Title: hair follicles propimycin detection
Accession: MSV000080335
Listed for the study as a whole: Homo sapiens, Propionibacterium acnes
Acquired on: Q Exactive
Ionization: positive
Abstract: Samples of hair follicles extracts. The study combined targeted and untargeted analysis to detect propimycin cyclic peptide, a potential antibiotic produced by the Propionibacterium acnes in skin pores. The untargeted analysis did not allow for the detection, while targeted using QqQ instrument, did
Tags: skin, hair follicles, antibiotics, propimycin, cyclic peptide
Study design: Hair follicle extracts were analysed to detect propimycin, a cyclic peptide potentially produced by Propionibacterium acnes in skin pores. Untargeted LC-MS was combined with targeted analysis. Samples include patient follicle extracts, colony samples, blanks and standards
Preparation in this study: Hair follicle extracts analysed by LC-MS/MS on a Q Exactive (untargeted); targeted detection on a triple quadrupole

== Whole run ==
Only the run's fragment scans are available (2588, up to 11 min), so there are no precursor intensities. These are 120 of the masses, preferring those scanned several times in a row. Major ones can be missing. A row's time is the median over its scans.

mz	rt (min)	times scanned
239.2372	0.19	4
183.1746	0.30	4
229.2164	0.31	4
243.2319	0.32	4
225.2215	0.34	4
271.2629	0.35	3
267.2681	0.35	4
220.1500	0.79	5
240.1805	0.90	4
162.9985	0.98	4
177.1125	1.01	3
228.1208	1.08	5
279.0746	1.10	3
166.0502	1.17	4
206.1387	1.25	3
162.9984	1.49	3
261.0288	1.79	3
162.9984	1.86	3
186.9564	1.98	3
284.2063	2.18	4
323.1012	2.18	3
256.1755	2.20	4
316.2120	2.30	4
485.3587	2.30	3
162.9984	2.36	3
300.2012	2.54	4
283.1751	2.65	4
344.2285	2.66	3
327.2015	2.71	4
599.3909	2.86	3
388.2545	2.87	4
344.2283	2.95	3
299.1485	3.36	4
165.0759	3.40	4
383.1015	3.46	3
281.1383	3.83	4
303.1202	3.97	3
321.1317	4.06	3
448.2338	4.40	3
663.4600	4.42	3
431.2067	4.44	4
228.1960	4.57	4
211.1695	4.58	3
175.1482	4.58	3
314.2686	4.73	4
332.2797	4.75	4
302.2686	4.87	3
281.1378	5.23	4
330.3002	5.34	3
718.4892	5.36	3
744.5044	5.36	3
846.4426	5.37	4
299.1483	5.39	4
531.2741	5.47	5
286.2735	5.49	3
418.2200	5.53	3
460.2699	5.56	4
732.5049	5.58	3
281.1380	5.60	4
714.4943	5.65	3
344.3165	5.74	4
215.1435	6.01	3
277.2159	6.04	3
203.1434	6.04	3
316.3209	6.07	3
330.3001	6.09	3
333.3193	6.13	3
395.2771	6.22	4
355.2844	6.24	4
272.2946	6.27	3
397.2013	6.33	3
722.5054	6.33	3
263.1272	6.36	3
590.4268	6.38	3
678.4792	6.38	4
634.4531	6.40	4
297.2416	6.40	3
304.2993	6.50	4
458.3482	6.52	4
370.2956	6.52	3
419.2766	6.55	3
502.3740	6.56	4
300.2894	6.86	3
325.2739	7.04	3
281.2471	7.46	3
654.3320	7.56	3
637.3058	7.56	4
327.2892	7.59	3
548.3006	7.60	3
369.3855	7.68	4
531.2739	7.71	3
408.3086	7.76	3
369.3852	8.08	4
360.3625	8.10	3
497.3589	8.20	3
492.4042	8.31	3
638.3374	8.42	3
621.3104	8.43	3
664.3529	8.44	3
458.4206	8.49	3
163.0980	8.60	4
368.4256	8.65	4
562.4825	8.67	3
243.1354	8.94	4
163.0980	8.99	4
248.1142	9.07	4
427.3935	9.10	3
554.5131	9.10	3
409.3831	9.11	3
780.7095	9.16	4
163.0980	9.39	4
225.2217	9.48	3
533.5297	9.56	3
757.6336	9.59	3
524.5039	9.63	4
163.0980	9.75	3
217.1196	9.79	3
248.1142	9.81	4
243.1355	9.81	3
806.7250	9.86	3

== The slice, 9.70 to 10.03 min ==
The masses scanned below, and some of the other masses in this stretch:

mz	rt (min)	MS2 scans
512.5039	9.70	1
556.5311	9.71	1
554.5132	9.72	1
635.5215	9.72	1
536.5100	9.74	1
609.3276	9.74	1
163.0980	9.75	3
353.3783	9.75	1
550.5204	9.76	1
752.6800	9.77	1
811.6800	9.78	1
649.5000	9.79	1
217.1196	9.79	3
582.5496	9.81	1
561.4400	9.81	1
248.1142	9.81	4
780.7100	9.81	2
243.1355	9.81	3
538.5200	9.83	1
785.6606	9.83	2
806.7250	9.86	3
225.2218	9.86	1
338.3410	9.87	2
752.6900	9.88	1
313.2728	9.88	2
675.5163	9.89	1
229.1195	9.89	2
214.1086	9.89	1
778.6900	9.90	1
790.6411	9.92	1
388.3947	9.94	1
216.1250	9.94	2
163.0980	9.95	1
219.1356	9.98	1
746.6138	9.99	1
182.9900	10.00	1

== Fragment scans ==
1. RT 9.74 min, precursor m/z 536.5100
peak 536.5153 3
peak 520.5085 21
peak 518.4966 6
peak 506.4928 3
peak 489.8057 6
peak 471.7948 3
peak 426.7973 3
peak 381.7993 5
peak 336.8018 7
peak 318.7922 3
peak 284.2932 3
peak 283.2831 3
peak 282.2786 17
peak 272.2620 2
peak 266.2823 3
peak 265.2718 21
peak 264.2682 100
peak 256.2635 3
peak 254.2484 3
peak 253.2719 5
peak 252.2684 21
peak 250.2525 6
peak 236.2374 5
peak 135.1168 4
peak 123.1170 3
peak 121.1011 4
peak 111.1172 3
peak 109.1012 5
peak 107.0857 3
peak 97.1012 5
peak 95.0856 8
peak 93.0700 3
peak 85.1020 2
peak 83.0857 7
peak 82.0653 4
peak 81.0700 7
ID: Low-mass fragments fit 97.1012 C7H13+, 95.0856 C7H11+, 83.0857 C6H11+, 81.0700 C6H9+. No confident formula. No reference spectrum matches.

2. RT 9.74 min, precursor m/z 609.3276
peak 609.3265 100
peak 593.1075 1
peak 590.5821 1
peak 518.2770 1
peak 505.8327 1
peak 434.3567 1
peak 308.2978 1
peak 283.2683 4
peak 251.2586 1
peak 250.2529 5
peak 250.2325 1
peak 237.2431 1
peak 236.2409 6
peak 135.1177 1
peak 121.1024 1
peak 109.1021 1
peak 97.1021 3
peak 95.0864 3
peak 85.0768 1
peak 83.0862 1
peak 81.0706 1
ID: Low-mass fragments fit 85.0768 C4H9N2+, 83.0862 C6H11+, 81.0706 C6H9+. No confident formula. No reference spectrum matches.

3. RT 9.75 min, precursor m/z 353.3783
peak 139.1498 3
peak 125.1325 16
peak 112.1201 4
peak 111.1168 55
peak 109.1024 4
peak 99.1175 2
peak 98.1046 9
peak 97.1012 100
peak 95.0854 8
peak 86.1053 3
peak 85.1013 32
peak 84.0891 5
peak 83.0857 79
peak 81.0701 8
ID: Ion C24H49O+, likely [M+H]+ of C24H48O; structure open. Likely class: Fatty Acyls.
Fragment ions:
  81.0701 C6H9+
  83.0857 C6H11+
  85.1013 C6H13+
  95.0854 C7H11+
  97.1012 C7H13+
  111.1168 C8H15+
  125.1325 C9H17+

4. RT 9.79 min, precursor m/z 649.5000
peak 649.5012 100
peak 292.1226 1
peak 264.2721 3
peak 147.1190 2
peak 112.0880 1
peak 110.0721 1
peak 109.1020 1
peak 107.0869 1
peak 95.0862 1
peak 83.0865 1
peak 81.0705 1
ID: Low-mass fragments fit 109.1020 C8H13+, 95.0862 C7H11+, 81.0705 C6H9+. No confident formula. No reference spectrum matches.

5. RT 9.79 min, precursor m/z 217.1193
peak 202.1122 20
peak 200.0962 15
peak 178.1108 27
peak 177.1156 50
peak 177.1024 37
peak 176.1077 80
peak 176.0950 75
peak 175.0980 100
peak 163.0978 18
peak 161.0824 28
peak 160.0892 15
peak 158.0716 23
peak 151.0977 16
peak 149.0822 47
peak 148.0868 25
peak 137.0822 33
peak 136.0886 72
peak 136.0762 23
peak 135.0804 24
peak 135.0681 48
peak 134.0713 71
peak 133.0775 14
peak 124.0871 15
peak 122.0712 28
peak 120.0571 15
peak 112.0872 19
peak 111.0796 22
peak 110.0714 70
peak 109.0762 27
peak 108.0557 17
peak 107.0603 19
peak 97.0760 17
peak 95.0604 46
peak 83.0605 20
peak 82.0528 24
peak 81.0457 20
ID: Low-mass fragments fit 149.0822 C7H9N4+, 148.0868 C8H10N3+, 137.0822 C6H9N4+, 134.0713 C7H8N3+, 122.0712 C6H8N3+, 110.0714 C5H8N3+, 109.0762 C6H9N2+, 108.0557 C5H6N3+, 97.0760 C5H9N2+, 95.0604 C5H7N2+, 83.0605 C4H7N2+. Commonly read as 110.0714 (histidine immonium), though other structures fit. No confident formula. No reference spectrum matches.

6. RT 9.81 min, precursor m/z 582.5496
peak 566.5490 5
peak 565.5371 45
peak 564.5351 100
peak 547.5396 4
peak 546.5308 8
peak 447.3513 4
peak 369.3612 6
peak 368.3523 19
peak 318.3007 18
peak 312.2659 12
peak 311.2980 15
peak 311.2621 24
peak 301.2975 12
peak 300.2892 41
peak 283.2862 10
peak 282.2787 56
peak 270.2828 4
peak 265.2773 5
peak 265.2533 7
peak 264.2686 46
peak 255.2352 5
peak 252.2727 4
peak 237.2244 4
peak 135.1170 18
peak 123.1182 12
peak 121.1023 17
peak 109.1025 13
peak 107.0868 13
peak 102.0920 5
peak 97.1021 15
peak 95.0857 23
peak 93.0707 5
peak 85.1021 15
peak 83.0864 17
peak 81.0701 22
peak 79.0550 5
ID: A weak lead: Cer 36:1;O3, C36H71NO4, [M+H]+.
Fragment ions:
  79.0550 C6H7+
  81.0701 C6H9+
  83.0864 C6H11+
  85.1021 C6H13+
  93.0707 C7H9+
  95.0857 C7H11+
  97.1021 C7H13+
  102.0920 C5H12NO+
  264.2686 C18H34N+
  265.2533 C18H33O+
  282.2787 C18H36NO+
  300.2892 C18H38NO2+
  318.3007 C18H40NO3+
  368.3523 C23H46NO2+
  564.5351 C36H70NO3+ (loss of H2O)

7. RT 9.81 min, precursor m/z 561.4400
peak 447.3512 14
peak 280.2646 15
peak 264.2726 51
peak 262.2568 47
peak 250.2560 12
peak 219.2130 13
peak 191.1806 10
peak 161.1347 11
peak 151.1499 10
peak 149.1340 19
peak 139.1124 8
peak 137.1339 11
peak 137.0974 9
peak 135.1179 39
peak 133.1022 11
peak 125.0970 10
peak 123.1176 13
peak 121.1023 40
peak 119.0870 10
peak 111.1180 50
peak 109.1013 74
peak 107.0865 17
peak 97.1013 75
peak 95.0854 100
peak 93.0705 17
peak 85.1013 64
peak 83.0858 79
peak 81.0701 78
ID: Low-mass fragments fit 139.1124 C9H15O+, 109.1013 C8H13+, 97.1013 C7H13+, 95.0854 C7H11+, 93.0705 C7H9+, 85.1013 C6H13+, 83.0858 C6H11+, 81.0701 C6H9+. No confident formula. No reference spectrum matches.

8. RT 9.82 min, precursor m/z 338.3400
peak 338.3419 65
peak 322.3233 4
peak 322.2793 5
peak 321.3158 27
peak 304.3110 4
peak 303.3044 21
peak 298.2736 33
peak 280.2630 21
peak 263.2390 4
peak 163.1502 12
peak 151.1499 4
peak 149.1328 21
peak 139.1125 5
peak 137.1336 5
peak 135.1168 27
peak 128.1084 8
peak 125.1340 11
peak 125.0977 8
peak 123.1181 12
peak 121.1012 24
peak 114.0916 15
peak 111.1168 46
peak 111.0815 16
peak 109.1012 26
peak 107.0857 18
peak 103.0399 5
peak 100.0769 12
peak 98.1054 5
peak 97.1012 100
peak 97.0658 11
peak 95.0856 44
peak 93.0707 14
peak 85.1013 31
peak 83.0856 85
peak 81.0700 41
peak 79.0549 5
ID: Ion C22H44NO+, likely [M+H]+ of C22H43NO; structure open. Likely class: Fatty Acyls.
Fragment ions:
  79.0549 C6H7+
  81.0700 C6H9+
  83.0856 C6H11+
  85.1013 C6H13+
  93.0707 C7H9+
  95.0856 C7H11+
  97.0658 C6H9O+
  97.1012 C7H13+
  107.0857 C8H11+
  109.1012 C8H13+
  111.1168 C8H15+
  114.0916 C6H12NO+
  139.1125 C9H15O+
  149.1328 C11H17+
  280.2630 C18H34NO+ (loss of C4H10)
  303.3044 C22H39+ (loss of H2O + NH3)
  321.3158 C22H41O+ (loss of NH3)
  338.3419 C22H44NO+ (precursor)

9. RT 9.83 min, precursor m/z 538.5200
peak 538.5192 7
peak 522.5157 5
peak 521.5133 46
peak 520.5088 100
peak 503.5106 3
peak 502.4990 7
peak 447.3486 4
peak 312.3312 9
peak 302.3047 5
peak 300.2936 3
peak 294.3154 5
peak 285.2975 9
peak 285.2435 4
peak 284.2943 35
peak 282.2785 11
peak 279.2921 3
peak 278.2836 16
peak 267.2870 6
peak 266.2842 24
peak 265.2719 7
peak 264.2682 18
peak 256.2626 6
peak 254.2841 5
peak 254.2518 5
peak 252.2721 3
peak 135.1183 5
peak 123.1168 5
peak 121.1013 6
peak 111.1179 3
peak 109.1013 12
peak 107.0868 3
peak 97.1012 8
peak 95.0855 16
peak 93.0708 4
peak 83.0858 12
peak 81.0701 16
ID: Ion C34H68NO3+, likely [M+H]+ of C34H67NO3; structure open. Likely class: Sphingolipids.
Fragment ions:
  81.0701 C6H9+
  83.0858 C6H11+
  95.0855 C7H11+
  97.1012 C7H13+
  109.1013 C8H13+
  254.2841 C17H36N+
  256.2626 C16H34NO+
  264.2682 C18H34N+
  266.2842 C18H36N+
  278.2836 C19H36N+
  282.2785 C18H36NO+
  284.2943 C18H38NO+
  285.2435 C17H33O3+
  294.3154 C20H40N+
  302.3047 C18H40NO2+
  502.4990 C34H64NO+ (loss of 2 H2O)
  520.5088 C34H66NO2+ (loss of H2O)
  538.5192 C34H68NO3+ (precursor)

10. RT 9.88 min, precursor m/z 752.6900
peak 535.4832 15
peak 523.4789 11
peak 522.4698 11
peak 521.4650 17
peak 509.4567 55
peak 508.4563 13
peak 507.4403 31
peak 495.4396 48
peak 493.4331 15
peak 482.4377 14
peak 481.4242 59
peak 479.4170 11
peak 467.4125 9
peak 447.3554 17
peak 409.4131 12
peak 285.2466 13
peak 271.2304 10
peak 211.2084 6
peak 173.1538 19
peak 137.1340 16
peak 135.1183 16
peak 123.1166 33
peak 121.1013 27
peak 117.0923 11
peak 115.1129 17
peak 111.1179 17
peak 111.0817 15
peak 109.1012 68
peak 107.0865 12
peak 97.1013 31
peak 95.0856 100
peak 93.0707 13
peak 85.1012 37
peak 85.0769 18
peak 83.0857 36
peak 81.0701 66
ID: Low-mass fragments fit 173.1538 C10H21O2+, 109.1012 C8H13+, 97.1013 C7H13+, 95.0856 C7H11+, 85.1012 C6H13+, 83.0857 C6H11+, 81.0701 C6H9+. No confident formula. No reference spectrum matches.

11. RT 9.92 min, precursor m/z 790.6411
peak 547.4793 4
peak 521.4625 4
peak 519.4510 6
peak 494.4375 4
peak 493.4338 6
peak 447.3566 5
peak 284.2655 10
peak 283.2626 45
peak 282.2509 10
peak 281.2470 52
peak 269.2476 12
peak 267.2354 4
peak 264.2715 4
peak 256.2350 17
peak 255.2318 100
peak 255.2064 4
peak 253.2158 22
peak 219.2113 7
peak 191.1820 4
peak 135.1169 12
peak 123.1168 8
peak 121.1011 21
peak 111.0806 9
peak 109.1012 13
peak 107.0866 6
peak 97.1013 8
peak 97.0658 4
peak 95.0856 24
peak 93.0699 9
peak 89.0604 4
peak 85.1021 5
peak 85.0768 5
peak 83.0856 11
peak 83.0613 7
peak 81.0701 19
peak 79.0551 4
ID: Ion C44H88NO10+, likely [M+NH4]+ of C44H84O10; structure open.
Fragment ions:
  79.0551 C6H7+
  81.0701 C6H9+
  83.0856 C6H11+
  85.1021 C6H13+
  93.0699 C7H9+
  95.0856 C7H11+
  97.1013 C7H13+
  109.1012 C8H13+
  111.0806 C7H11O+
  219.2113 C16H27+
  253.2158 C16H29O2+
  255.2318 C16H31O2+
  269.2476 C17H33O2+
  281.2470 C18H33O2+
  283.2626 C18H35O2+

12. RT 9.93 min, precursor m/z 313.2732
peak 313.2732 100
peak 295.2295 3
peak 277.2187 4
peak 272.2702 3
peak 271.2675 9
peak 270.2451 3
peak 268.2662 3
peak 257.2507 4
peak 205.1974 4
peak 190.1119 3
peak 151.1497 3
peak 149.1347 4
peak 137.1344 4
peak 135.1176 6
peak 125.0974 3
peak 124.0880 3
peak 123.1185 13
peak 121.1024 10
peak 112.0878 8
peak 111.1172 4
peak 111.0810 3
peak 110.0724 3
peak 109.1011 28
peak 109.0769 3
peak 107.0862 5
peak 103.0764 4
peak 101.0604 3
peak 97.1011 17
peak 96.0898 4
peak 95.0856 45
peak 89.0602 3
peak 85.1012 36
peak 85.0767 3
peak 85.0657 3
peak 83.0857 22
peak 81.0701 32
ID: Likely the lipid MG 16:0 (C19H38O4, [M+H-H2O]+).
Fragment ions:
  81.0701 C6H9+
  83.0857 C6H11+
  85.0657 C5H9O+
  85.1012 C6H13+
  95.0856 C7H11+
  97.1011 C7H13+
  101.0604 C5H9O2+
  103.0764 C5H11O2+
  107.0862 C8H11+
  109.1011 C8H13+
  111.0810 C7H11O+
  111.1172 C8H15+
  313.2732 C19H37O3+ (precursor)

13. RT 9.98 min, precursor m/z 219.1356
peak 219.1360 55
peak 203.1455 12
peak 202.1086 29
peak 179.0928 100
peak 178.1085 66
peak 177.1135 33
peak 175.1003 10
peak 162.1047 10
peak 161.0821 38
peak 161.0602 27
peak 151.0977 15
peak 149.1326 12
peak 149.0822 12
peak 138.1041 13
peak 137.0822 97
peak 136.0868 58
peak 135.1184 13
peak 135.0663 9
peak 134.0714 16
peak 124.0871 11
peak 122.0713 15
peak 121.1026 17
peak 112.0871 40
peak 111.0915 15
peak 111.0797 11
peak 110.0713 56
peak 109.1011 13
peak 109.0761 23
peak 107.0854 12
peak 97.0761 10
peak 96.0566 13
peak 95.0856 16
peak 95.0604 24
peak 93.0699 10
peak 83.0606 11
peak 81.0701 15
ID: Composition C10H15N6+; not identified further.
Fragment ions:
  81.0701 C6H9+
  83.0606 C4H7N2+
  95.0604 C5H7N2+
  96.0566 C4H6N3+
  97.0761 C5H9N2+
  109.0761 C6H9N2+
  110.0713 C5H8N3+
  111.0915 C6H11N2+
  112.0871 C5H10N3+
  122.0713 C6H8N3+ (loss of C4H7N3)
  124.0871 C6H10N3+ (loss of C4H5N3)
  134.0714 C7H8N3+ (loss of C3H7N3)
  135.0663 C6H7N4+ (loss of C4H8N2)
  136.0868 C7H10N3+ (loss of C3H5N3)
  137.0822 C6H9N4+ (loss of C4H6N2)
  149.0822 C7H9N4+ (loss of C3H6N2)
  151.0977 C7H11N4+ (loss of C3H4N2)
  161.0821 C8H9N4+ (loss of C2H6N2)
  178.1085 C8H12N5+ (loss of C2H3N)
  202.1086 C10H12N5+ (loss of NH3)
  219.1360 C10H15N6+ (precursor)

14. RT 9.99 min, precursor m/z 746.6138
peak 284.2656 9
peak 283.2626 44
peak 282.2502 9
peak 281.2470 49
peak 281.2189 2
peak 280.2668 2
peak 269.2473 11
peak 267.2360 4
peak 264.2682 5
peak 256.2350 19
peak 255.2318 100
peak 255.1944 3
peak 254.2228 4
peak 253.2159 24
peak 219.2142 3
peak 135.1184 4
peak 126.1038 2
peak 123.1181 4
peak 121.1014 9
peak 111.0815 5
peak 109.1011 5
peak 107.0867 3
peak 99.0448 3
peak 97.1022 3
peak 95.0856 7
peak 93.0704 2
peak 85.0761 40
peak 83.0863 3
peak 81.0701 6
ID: Low-mass fragments fit 109.1011 C8H13+, 95.0856 C7H11+, 85.0761 C4H9N2+, 81.0701 C6H9+. No confident formula. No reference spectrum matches.

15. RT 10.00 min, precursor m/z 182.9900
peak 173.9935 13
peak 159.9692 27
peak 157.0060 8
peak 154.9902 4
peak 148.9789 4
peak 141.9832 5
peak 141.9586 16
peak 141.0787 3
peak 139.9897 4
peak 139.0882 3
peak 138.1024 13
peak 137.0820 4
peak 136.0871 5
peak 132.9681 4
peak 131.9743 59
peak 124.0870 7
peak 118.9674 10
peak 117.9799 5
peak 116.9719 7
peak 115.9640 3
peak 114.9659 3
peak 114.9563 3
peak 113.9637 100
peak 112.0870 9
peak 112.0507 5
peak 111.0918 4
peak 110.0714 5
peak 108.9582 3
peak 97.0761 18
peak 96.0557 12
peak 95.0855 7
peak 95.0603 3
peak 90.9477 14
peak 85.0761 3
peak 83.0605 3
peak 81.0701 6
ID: Reads as iron adduct ion (FeC10H7+).

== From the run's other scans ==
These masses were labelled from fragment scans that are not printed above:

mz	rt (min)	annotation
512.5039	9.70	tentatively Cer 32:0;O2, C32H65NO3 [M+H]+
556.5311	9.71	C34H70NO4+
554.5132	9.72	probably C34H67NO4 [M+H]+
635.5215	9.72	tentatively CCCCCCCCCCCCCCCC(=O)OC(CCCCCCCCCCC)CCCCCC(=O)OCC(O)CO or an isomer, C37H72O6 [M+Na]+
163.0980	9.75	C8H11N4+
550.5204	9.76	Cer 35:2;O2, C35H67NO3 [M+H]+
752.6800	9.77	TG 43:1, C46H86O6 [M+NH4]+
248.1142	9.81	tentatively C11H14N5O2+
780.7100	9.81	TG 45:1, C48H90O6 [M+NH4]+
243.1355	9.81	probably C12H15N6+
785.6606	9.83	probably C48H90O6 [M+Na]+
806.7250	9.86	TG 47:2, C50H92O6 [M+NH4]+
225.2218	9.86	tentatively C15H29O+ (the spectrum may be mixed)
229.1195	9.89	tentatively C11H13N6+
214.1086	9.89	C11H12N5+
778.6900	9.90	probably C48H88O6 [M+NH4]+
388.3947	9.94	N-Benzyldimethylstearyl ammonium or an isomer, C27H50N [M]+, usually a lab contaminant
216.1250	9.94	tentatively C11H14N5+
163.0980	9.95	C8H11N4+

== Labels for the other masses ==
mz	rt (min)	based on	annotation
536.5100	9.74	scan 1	unknown
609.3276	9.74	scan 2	unknown
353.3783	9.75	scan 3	probably C24H48O [M+H]+
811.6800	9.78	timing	probably [M+Na]+ of the molecule that gives 806.7250 (TG 47:2)
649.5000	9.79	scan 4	unknown
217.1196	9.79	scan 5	unknown
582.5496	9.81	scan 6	tentatively Cer 36:1;O3, C36H71NO4 [M+H]+
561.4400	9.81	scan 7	unknown
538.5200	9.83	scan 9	probably C34H67NO3 [M+H]+
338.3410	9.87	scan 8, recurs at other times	probably C22H43NO [M+H]+ (perhaps background, or a peak's tail)
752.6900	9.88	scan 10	unknown
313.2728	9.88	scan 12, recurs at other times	likely MG 16:0, C19H38O4 [M+H-H2O]+ (perhaps background, or a peak's tail)
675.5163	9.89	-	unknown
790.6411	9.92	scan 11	probably C44H84O10 [M+NH4]+
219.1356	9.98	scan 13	C10H15N6+
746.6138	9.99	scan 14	unknown
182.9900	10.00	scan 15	probably an iron adduct ion

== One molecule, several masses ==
- At 9.86 min, 2 masses probably come from one molecule, TG 47:2 (C50H92O6): 806.7250 [M+NH4]+ and 811.6800 [M+Na]+.